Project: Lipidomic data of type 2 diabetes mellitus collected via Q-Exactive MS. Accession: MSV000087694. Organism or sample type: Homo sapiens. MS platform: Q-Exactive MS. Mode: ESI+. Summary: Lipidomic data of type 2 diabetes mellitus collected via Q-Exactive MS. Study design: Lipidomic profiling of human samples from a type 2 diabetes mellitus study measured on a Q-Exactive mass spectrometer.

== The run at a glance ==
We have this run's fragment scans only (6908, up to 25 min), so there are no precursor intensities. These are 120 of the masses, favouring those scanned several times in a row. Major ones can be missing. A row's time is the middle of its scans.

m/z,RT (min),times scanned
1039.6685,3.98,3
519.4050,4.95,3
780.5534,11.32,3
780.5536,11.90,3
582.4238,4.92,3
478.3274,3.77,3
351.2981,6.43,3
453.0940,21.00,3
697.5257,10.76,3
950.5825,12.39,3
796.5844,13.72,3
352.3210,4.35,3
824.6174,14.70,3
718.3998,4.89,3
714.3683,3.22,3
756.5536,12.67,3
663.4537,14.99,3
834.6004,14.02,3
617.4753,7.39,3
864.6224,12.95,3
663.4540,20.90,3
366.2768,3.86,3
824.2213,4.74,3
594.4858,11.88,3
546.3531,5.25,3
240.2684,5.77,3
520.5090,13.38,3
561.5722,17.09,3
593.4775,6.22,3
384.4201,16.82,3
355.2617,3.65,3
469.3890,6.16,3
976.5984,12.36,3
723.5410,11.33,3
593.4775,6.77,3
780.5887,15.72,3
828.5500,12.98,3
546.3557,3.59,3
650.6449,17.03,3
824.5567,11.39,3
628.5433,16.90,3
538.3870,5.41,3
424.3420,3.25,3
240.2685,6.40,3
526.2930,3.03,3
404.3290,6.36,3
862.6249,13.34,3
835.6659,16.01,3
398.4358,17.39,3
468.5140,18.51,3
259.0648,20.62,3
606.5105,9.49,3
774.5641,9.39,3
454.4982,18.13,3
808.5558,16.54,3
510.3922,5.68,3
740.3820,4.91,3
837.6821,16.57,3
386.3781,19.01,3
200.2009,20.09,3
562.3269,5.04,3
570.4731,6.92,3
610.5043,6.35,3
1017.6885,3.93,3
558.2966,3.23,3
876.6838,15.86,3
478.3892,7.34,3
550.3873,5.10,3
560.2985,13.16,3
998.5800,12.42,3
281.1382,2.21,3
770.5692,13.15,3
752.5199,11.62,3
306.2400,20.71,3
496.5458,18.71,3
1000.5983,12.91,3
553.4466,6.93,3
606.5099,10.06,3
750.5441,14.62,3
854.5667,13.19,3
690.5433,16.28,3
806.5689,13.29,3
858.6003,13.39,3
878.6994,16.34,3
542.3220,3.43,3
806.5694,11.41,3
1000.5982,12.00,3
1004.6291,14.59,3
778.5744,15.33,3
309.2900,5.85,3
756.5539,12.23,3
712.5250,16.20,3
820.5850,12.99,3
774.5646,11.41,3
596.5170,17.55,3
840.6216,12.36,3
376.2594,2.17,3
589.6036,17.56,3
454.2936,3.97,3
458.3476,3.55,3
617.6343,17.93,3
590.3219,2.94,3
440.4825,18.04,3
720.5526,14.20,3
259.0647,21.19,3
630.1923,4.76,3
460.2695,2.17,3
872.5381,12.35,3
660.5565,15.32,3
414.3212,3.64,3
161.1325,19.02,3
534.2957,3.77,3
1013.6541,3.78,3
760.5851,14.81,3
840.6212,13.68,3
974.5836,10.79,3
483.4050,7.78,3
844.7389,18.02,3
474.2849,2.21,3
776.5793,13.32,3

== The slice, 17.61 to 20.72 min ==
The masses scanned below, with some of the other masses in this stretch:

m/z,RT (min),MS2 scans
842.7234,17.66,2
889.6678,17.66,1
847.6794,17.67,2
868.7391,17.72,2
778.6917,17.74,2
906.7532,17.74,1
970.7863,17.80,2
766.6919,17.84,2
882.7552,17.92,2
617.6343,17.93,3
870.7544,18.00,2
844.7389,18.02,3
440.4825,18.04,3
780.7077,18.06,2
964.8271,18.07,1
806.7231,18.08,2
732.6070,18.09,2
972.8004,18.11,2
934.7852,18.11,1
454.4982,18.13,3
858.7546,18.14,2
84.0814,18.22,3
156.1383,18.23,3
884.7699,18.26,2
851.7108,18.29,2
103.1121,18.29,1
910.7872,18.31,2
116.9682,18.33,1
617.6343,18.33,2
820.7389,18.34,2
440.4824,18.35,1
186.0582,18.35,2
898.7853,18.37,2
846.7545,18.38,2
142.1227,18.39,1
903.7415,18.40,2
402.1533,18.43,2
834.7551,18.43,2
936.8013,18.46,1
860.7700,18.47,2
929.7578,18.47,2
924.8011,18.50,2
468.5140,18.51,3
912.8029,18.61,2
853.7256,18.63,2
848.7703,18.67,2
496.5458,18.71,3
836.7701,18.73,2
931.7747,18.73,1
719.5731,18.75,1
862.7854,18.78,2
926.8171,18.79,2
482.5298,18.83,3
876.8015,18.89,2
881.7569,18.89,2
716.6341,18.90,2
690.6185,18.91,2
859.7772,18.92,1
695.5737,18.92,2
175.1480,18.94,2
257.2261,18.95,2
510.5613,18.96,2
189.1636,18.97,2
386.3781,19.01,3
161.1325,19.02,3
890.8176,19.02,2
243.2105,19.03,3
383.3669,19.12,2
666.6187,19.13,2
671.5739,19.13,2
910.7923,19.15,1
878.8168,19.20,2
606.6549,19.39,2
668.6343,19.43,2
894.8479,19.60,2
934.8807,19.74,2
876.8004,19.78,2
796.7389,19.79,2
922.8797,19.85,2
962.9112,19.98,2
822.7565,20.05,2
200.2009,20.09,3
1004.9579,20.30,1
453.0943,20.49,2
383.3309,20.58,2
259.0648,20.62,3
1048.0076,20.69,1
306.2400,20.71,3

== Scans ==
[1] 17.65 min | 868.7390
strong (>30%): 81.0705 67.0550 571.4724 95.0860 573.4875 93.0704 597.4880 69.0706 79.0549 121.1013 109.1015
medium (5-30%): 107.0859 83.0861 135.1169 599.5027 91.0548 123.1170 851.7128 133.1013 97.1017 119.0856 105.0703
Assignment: Level 3: TG 52:6 | C55H94O6 | [M+NH4]+.

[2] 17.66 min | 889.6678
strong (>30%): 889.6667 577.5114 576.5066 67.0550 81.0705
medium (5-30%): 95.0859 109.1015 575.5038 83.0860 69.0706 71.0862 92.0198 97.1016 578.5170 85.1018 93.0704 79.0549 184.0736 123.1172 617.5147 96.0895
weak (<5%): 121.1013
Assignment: Comes out with scan 1, and the two masses fit one molecule, C55H94O6, as [M+NH4]+ there and [M+K]+ here. The ion is then C55H94KO6+.

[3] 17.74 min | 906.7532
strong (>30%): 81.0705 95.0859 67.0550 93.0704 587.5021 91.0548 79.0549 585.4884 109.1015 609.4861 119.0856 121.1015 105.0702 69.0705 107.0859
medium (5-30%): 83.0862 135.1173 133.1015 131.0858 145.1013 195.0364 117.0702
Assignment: Likely formula C58H96O6 ([M+NH4]+, ion C58H100NO6+). (p = 0.98)

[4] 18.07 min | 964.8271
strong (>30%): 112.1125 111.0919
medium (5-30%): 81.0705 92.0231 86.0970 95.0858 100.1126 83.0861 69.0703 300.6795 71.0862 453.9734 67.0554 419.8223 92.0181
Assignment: Small ions: 112.1125 C7H14N+, 111.0919 C6H11N2+, 95.0858 C7H11+, 86.0970 C5H12N+, 81.0705 C6H9+. Commonly read as 86.0970 (leucine or isoleucine immonium), though other structures fit.

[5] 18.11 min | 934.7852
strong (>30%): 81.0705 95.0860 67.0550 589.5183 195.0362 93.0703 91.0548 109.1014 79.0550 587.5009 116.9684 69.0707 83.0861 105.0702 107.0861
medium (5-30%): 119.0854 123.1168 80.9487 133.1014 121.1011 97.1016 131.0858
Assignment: Likely formula C60H100O6 ([M+NH4]+, ion C60H104NO6+). (p = 0.95)

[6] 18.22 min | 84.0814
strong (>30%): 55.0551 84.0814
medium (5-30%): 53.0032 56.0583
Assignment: Best ion formula, uncertain: C5H10N+. (p = 0.85)

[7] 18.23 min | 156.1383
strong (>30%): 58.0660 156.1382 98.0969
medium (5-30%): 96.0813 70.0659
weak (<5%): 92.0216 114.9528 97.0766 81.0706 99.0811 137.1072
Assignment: Fragments: 98.0969 C6H12N+, 96.0813 C6H10N+, 58.0660 C3H8N+. Tentatively Triacetonamine, CC1(C)CC(=O)CC(C)(C)N1 (C9H17NO, [M+H]+). (p = 0.66).
Candidates for C9H17NO [M+H]+, with the chance of each: 0.66 Triacetonamine, CC1(C)CC(=O)CC(C)(C)N1 | 0.34 other

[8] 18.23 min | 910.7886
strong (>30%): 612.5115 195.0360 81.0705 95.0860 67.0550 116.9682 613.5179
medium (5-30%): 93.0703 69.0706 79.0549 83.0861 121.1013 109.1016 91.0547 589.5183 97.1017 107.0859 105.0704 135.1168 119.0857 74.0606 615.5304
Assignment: Best ion formula, uncertain: C58H104NO6+.

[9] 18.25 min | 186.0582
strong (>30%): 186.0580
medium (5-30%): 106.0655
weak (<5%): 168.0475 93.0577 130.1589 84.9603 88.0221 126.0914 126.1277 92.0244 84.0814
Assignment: Peaks explained: 168.0475 C8H10NOS+, 126.0914 C7H12NO+, 106.0655 C7H8N+, 88.0221 C3H6NS+. Best ion formula, uncertain: C8H12NO2S+. (p = 0.62)

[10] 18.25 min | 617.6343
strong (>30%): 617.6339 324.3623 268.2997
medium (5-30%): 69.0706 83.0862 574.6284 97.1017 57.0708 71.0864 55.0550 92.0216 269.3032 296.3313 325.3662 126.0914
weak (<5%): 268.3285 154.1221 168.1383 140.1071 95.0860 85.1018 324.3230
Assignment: Assigned ions: 97.1017 C7H13+, 83.0862 C6H11+, 69.0706 C5H9+, 57.0708 C4H9+. Best ion formula, uncertain: C41H81N2O+.

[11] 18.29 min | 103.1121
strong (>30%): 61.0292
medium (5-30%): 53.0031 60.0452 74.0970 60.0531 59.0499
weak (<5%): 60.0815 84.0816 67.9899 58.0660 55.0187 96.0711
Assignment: Small ions: 74.0970 C4H12N+.

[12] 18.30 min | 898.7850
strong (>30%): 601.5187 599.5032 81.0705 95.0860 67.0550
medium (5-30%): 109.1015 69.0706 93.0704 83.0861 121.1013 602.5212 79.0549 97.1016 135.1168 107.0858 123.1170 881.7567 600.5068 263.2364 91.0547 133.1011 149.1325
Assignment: Peaks explained: 95.0860 C7H11+, 81.0705 C6H9+, 67.0550 C5H7+. Level 3: TG 54:5 | C57H100O6 | [M+NH4]+. Only the total of carbons and double bonds is known.

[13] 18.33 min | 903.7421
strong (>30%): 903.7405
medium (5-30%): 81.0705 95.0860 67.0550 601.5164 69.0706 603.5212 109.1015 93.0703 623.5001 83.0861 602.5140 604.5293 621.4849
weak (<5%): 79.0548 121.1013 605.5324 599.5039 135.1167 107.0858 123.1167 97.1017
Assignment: Appears at about the same time as scan 12, and together they fit one molecule, C57H100O6, as [M+NH4]+ there and [M+Na]+ here. That would make the ion C57H100NaO6+.

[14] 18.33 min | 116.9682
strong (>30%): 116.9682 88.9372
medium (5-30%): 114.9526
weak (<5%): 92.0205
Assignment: Likely inorganic or metal-containing ion. (p = 0.80)

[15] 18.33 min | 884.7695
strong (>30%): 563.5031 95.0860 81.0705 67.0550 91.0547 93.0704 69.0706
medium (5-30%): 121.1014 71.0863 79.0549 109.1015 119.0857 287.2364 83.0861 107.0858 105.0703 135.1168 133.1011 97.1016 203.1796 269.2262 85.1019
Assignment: Assigned ions: 95.0860 C7H11+, 81.0705 C6H9+, 67.0550 C5H7+. triacylglycerol; TG 53:5; C56H98O6; [M+NH4]+. Sum composition; the individual chains are not resolved.

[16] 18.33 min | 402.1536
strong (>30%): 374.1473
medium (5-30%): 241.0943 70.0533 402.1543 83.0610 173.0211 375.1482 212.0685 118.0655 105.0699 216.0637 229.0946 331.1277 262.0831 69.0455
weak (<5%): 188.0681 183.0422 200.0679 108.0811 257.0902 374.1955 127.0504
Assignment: Ranked ion formulas (unconfirmed): C15H22ClN9NaO+, score 0.36. Small ions: 118.0655 C8H8N+, 105.0699 C8H9+, 83.0610 C4H7N2+, 69.0455 C3H5N2+.

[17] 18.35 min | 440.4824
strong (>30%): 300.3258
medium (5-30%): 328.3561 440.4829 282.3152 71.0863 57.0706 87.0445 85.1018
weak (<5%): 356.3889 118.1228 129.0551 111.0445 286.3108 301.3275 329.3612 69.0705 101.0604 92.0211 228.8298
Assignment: Peaks explained: 85.1018 C6H13+, 71.0863 C5H11+, 57.0706 C4H9+. Ion formula C29H62NO+; adduct and structure open.

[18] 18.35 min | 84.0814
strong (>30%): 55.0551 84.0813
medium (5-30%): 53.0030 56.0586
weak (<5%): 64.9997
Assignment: Best ion formula, uncertain: C5H10N+. (p = 0.85)

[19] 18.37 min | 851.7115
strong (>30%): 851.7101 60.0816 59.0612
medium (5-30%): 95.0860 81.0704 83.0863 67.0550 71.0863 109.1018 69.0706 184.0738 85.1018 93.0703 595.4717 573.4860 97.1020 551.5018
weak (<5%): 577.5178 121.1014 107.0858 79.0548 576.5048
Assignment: Assigned ions: 109.1018 C8H13+, 95.0860 C7H11+, 83.0863 C6H11+, 81.0704 C6H9+, 71.0863 C5H11+, 67.0550 C5H7+. Best ion formula, uncertain: C53H96NaO6+. (p = 0.59)

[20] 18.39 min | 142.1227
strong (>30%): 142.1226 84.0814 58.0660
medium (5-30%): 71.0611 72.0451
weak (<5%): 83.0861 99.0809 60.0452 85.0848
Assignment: Likely formula C8H15NO ([M+H]+, ion C8H16NO+). (p = 0.72)

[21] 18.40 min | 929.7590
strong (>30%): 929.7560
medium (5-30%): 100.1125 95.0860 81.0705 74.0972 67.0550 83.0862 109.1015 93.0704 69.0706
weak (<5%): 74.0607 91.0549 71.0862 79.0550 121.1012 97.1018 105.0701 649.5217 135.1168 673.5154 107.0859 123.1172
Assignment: Best ion formula, uncertain: C59H102NaO6+. (p = 0.83) Likely class: Glycerolipids.

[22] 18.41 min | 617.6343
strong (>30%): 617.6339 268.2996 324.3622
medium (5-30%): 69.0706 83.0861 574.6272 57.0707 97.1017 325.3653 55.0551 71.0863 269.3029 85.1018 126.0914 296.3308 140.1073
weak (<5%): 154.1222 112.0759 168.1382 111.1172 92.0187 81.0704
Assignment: Fragments: 83.0861 C6H11+, 69.0706 C5H9+. Best ion formula, uncertain: C41H81N2O+.

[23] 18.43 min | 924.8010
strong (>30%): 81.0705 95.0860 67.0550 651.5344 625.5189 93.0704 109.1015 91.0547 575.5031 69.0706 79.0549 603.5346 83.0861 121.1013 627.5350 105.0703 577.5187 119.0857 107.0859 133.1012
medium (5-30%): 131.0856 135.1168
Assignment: [M+NH4]+ of TG 56:6, C59H102O6 (rule-based lipid annotation). Sum composition; the individual chains are not resolved.

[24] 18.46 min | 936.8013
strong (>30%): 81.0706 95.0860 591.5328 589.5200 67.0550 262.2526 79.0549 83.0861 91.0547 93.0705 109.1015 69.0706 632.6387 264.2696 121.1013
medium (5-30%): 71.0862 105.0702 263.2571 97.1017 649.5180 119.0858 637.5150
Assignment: Ion formula C60H106NO6+; adduct and structure open. (p = 0.91) Likely class: Glycerolipids.

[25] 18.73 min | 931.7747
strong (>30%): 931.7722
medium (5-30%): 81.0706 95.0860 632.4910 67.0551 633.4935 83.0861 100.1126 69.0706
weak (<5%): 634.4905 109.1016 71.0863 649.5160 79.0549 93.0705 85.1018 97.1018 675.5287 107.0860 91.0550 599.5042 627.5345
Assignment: Best ion formula, uncertain: C59H104NaO6+.

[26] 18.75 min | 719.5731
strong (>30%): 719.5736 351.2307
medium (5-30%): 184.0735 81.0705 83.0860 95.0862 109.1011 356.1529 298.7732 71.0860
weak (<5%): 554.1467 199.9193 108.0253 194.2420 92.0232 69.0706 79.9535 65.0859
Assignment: Probably CE 22:6, C49H76O2, as [M+Na]+. A better scan would help confirm this. (p = 0.74)

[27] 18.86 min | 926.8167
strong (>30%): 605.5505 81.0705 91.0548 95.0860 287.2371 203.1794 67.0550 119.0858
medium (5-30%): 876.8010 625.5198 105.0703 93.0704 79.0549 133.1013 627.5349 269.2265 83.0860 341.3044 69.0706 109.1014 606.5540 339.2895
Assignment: Level 3: TG 56:5 | C59H104O6 | [M+NH4]+.

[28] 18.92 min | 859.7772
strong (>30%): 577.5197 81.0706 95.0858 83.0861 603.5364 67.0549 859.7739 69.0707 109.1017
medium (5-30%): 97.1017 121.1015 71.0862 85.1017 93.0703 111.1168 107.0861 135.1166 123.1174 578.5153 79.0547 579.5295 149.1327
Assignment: Peaks explained: 577.5197 C37H69O4+, 81.0706 C6H9+. Likely formula C55H102O6 ([M+H]+, ion C55H103O6+). (p = 0.98)

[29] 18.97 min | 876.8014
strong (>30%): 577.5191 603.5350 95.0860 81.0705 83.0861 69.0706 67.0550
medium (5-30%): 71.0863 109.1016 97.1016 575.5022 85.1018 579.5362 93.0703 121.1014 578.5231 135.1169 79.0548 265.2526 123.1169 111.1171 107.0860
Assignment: Elutes with scan 28, and together they fit one molecule, C55H102O6, as [M+H]+ there and [M+NH4]+ here. Lipid: TG 52:2 (C55H102O6, [M+NH4]+). Sum composition; the individual chains are not resolved.

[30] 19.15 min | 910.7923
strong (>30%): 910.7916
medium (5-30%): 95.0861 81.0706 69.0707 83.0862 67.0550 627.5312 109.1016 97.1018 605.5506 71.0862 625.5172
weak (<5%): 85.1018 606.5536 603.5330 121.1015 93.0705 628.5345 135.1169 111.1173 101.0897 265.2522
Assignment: Best ion formula, uncertain: C57H106NaO6+.

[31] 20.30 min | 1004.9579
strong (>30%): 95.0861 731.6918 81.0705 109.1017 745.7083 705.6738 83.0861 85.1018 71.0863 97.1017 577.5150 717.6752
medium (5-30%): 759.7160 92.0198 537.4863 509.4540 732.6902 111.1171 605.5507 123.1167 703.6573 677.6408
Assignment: Ion formula C64H126NO6+; adduct and structure open. (p = 0.90)

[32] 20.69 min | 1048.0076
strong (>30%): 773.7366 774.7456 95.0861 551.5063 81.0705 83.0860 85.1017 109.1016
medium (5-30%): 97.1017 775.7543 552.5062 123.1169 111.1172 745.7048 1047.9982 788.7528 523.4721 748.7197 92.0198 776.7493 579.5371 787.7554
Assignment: Ion formula C67H132NO6+; adduct and structure open. (p = 0.97) Likely class: Glycerolipids. The selected precursor is its M+1 isotope peak.

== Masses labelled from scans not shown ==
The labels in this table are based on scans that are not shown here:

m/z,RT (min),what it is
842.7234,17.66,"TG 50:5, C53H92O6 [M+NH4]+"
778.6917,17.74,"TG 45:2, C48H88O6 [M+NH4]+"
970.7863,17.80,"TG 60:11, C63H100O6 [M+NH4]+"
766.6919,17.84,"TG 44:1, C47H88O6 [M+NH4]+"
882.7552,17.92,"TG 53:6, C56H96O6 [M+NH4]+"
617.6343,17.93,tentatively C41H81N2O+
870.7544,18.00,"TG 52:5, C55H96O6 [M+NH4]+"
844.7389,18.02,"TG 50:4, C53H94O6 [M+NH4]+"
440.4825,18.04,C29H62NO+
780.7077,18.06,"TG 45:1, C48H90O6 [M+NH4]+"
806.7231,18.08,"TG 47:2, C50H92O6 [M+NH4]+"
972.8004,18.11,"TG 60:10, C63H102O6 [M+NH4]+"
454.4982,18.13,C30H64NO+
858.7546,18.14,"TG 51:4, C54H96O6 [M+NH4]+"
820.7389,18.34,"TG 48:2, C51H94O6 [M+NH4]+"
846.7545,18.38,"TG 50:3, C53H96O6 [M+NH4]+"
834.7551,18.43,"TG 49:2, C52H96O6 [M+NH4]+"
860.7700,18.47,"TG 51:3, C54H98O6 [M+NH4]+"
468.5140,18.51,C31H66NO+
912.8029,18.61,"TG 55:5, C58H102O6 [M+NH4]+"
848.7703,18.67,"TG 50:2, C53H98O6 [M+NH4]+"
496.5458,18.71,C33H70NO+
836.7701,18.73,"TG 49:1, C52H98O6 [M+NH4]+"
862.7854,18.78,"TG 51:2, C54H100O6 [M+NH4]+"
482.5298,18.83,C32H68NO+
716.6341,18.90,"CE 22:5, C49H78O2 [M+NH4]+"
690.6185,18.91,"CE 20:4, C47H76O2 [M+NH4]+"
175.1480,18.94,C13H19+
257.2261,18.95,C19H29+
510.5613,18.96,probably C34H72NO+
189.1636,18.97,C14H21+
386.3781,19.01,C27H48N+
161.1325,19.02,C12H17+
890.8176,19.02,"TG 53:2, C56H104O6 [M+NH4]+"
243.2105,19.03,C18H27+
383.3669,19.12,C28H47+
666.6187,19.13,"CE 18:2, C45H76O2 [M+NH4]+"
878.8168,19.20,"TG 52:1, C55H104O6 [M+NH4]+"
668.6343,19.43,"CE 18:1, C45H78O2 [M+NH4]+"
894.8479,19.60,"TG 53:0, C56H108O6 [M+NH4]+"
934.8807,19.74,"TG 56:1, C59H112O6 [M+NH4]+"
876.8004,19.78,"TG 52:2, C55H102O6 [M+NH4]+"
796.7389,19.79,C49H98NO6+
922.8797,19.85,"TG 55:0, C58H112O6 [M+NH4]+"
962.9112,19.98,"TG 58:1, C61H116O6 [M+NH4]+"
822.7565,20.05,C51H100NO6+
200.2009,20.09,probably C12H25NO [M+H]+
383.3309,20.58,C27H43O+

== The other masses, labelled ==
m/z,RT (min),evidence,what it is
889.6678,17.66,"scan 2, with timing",probably [M+K]+ of the molecule that gives 868.7391 (TG 52:6)
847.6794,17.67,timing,probably [M+Na]+ of the molecule that gives 842.7234 (TG 50:5)
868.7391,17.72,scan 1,"TG 52:6, C55H94O6 [M+NH4]+"
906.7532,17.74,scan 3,probably C58H96O6 [M+NH4]+
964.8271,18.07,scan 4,unlabelled
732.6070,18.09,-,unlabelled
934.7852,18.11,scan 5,probably C60H100O6 [M+NH4]+
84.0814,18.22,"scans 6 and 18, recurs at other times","tentatively C5H10N+ (perhaps background, or a peak's tail)"
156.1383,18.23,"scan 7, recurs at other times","tentatively Triacetonamine, C9H17NO [M+H]+, usually a lab contaminant (perhaps background, or a peak's tail)"
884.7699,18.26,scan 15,"TG 53:5, C56H98O6 [M+NH4]+"
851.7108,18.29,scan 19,tentatively C53H96NaO6+
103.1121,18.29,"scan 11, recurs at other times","unlabelled (perhaps background, or a peak's tail)"
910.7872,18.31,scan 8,tentatively C58H104NO6+
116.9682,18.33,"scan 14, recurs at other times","probably an inorganic or metal-containing ion (perhaps background, or a peak's tail)"
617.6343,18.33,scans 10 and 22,tentatively C41H81N2O+
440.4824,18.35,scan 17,probably C29H62NO+
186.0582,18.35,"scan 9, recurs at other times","tentatively C8H12NO2S+ (perhaps background, or a peak's tail)"
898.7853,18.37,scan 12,"TG 54:5, C57H100O6 [M+NH4]+"
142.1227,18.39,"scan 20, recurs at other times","probably C8H15NO [M+H]+ (perhaps background, or a peak's tail)"
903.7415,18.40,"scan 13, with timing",probably [M+Na]+ of the molecule that gives 898.7853 (TG 54:5)
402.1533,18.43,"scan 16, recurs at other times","unlabelled (perhaps background, or a peak's tail)"
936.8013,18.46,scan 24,C60H106NO6+
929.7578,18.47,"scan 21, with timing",probably [M+Na]+ of the molecule that gives 924.8011 (TG 56:6)
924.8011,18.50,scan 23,"TG 56:6, C59H102O6 [M+NH4]+"
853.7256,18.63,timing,probably [M+Na]+ of the molecule that gives 848.7703 (TG 50:2)
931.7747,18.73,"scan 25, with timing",probably [M+Na]+ of the molecule that gives 926.8171 (TG 56:5)
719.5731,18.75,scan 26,"likely CE 22:6, C49H76O2 [M+Na]+"
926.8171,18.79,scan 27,"TG 56:5, C59H104O6 [M+NH4]+"
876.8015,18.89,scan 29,"TG 52:2, C55H102O6 [M+NH4]+"
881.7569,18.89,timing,probably [M+Na]+ of the molecule that gives 876.8015 (TG 52:2)
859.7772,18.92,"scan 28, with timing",probably [M+H]+ of the molecule that gives 876.8015 (TG 52:2)
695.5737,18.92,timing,probably [M+Na]+ of the molecule that gives 690.6185 (CE 20:4)
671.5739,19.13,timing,probably [M+Na]+ of the molecule that gives 666.6187 (CE 18:2)
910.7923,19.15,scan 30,perhaps an isotope peak of C57H106NaO6+
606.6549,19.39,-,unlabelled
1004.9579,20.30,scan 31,C64H126NO6+
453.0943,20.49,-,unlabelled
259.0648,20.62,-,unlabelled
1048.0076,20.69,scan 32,perhaps an isotope peak of C67H132NO6+
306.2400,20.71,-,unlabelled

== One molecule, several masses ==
- At 17.66 min, 2 masses probably come from one molecule, TG 50:5 (C53H92O6): 842.7234 [M+NH4]+ and 847.6794 [M+Na]+.
- At 17.72 min, 2 masses probably come from one molecule, TG 52:6 (C55H94O6): 868.7391 [M+NH4]+ and 889.6678 [M+K]+.
- At 18.37 min, 2 masses probably come from one molecule, TG 54:5 (C57H100O6): 898.7853 [M+NH4]+ and 903.7415 [M+Na]+.
- At 18.50 min, 2 masses probably come from one molecule, TG 56:6 (C59H102O6): 924.8011 [M+NH4]+ and 929.7578 [M+Na]+.
- At 18.67 min, 2 masses probably come from one molecule, TG 50:2 (C53H98O6): 848.7703 [M+NH4]+ and 853.7256 [M+Na]+.
- At 18.79 min, 2 masses probably come from one molecule, TG 56:5 (C59H104O6): 926.8171 [M+NH4]+ and 931.7747 [M+Na]+.
- At 18.89 min, 3 masses probably come from one molecule, TG 52:2 (C55H102O6): 876.8015 [M+NH4]+, 859.7772 [M+H]+ and 881.7569 [M+Na]+.
- At 18.91 min, 2 masses probably come from one molecule, CE 20:4 (C47H76O2): 690.6185 [M+NH4]+ and 695.5737 [M+Na]+.
- At 19.13 min, 2 masses probably come from one molecule, CE 18:2 (C45H76O2): 666.6187 [M+NH4]+ and 671.5739 [M+Na]+.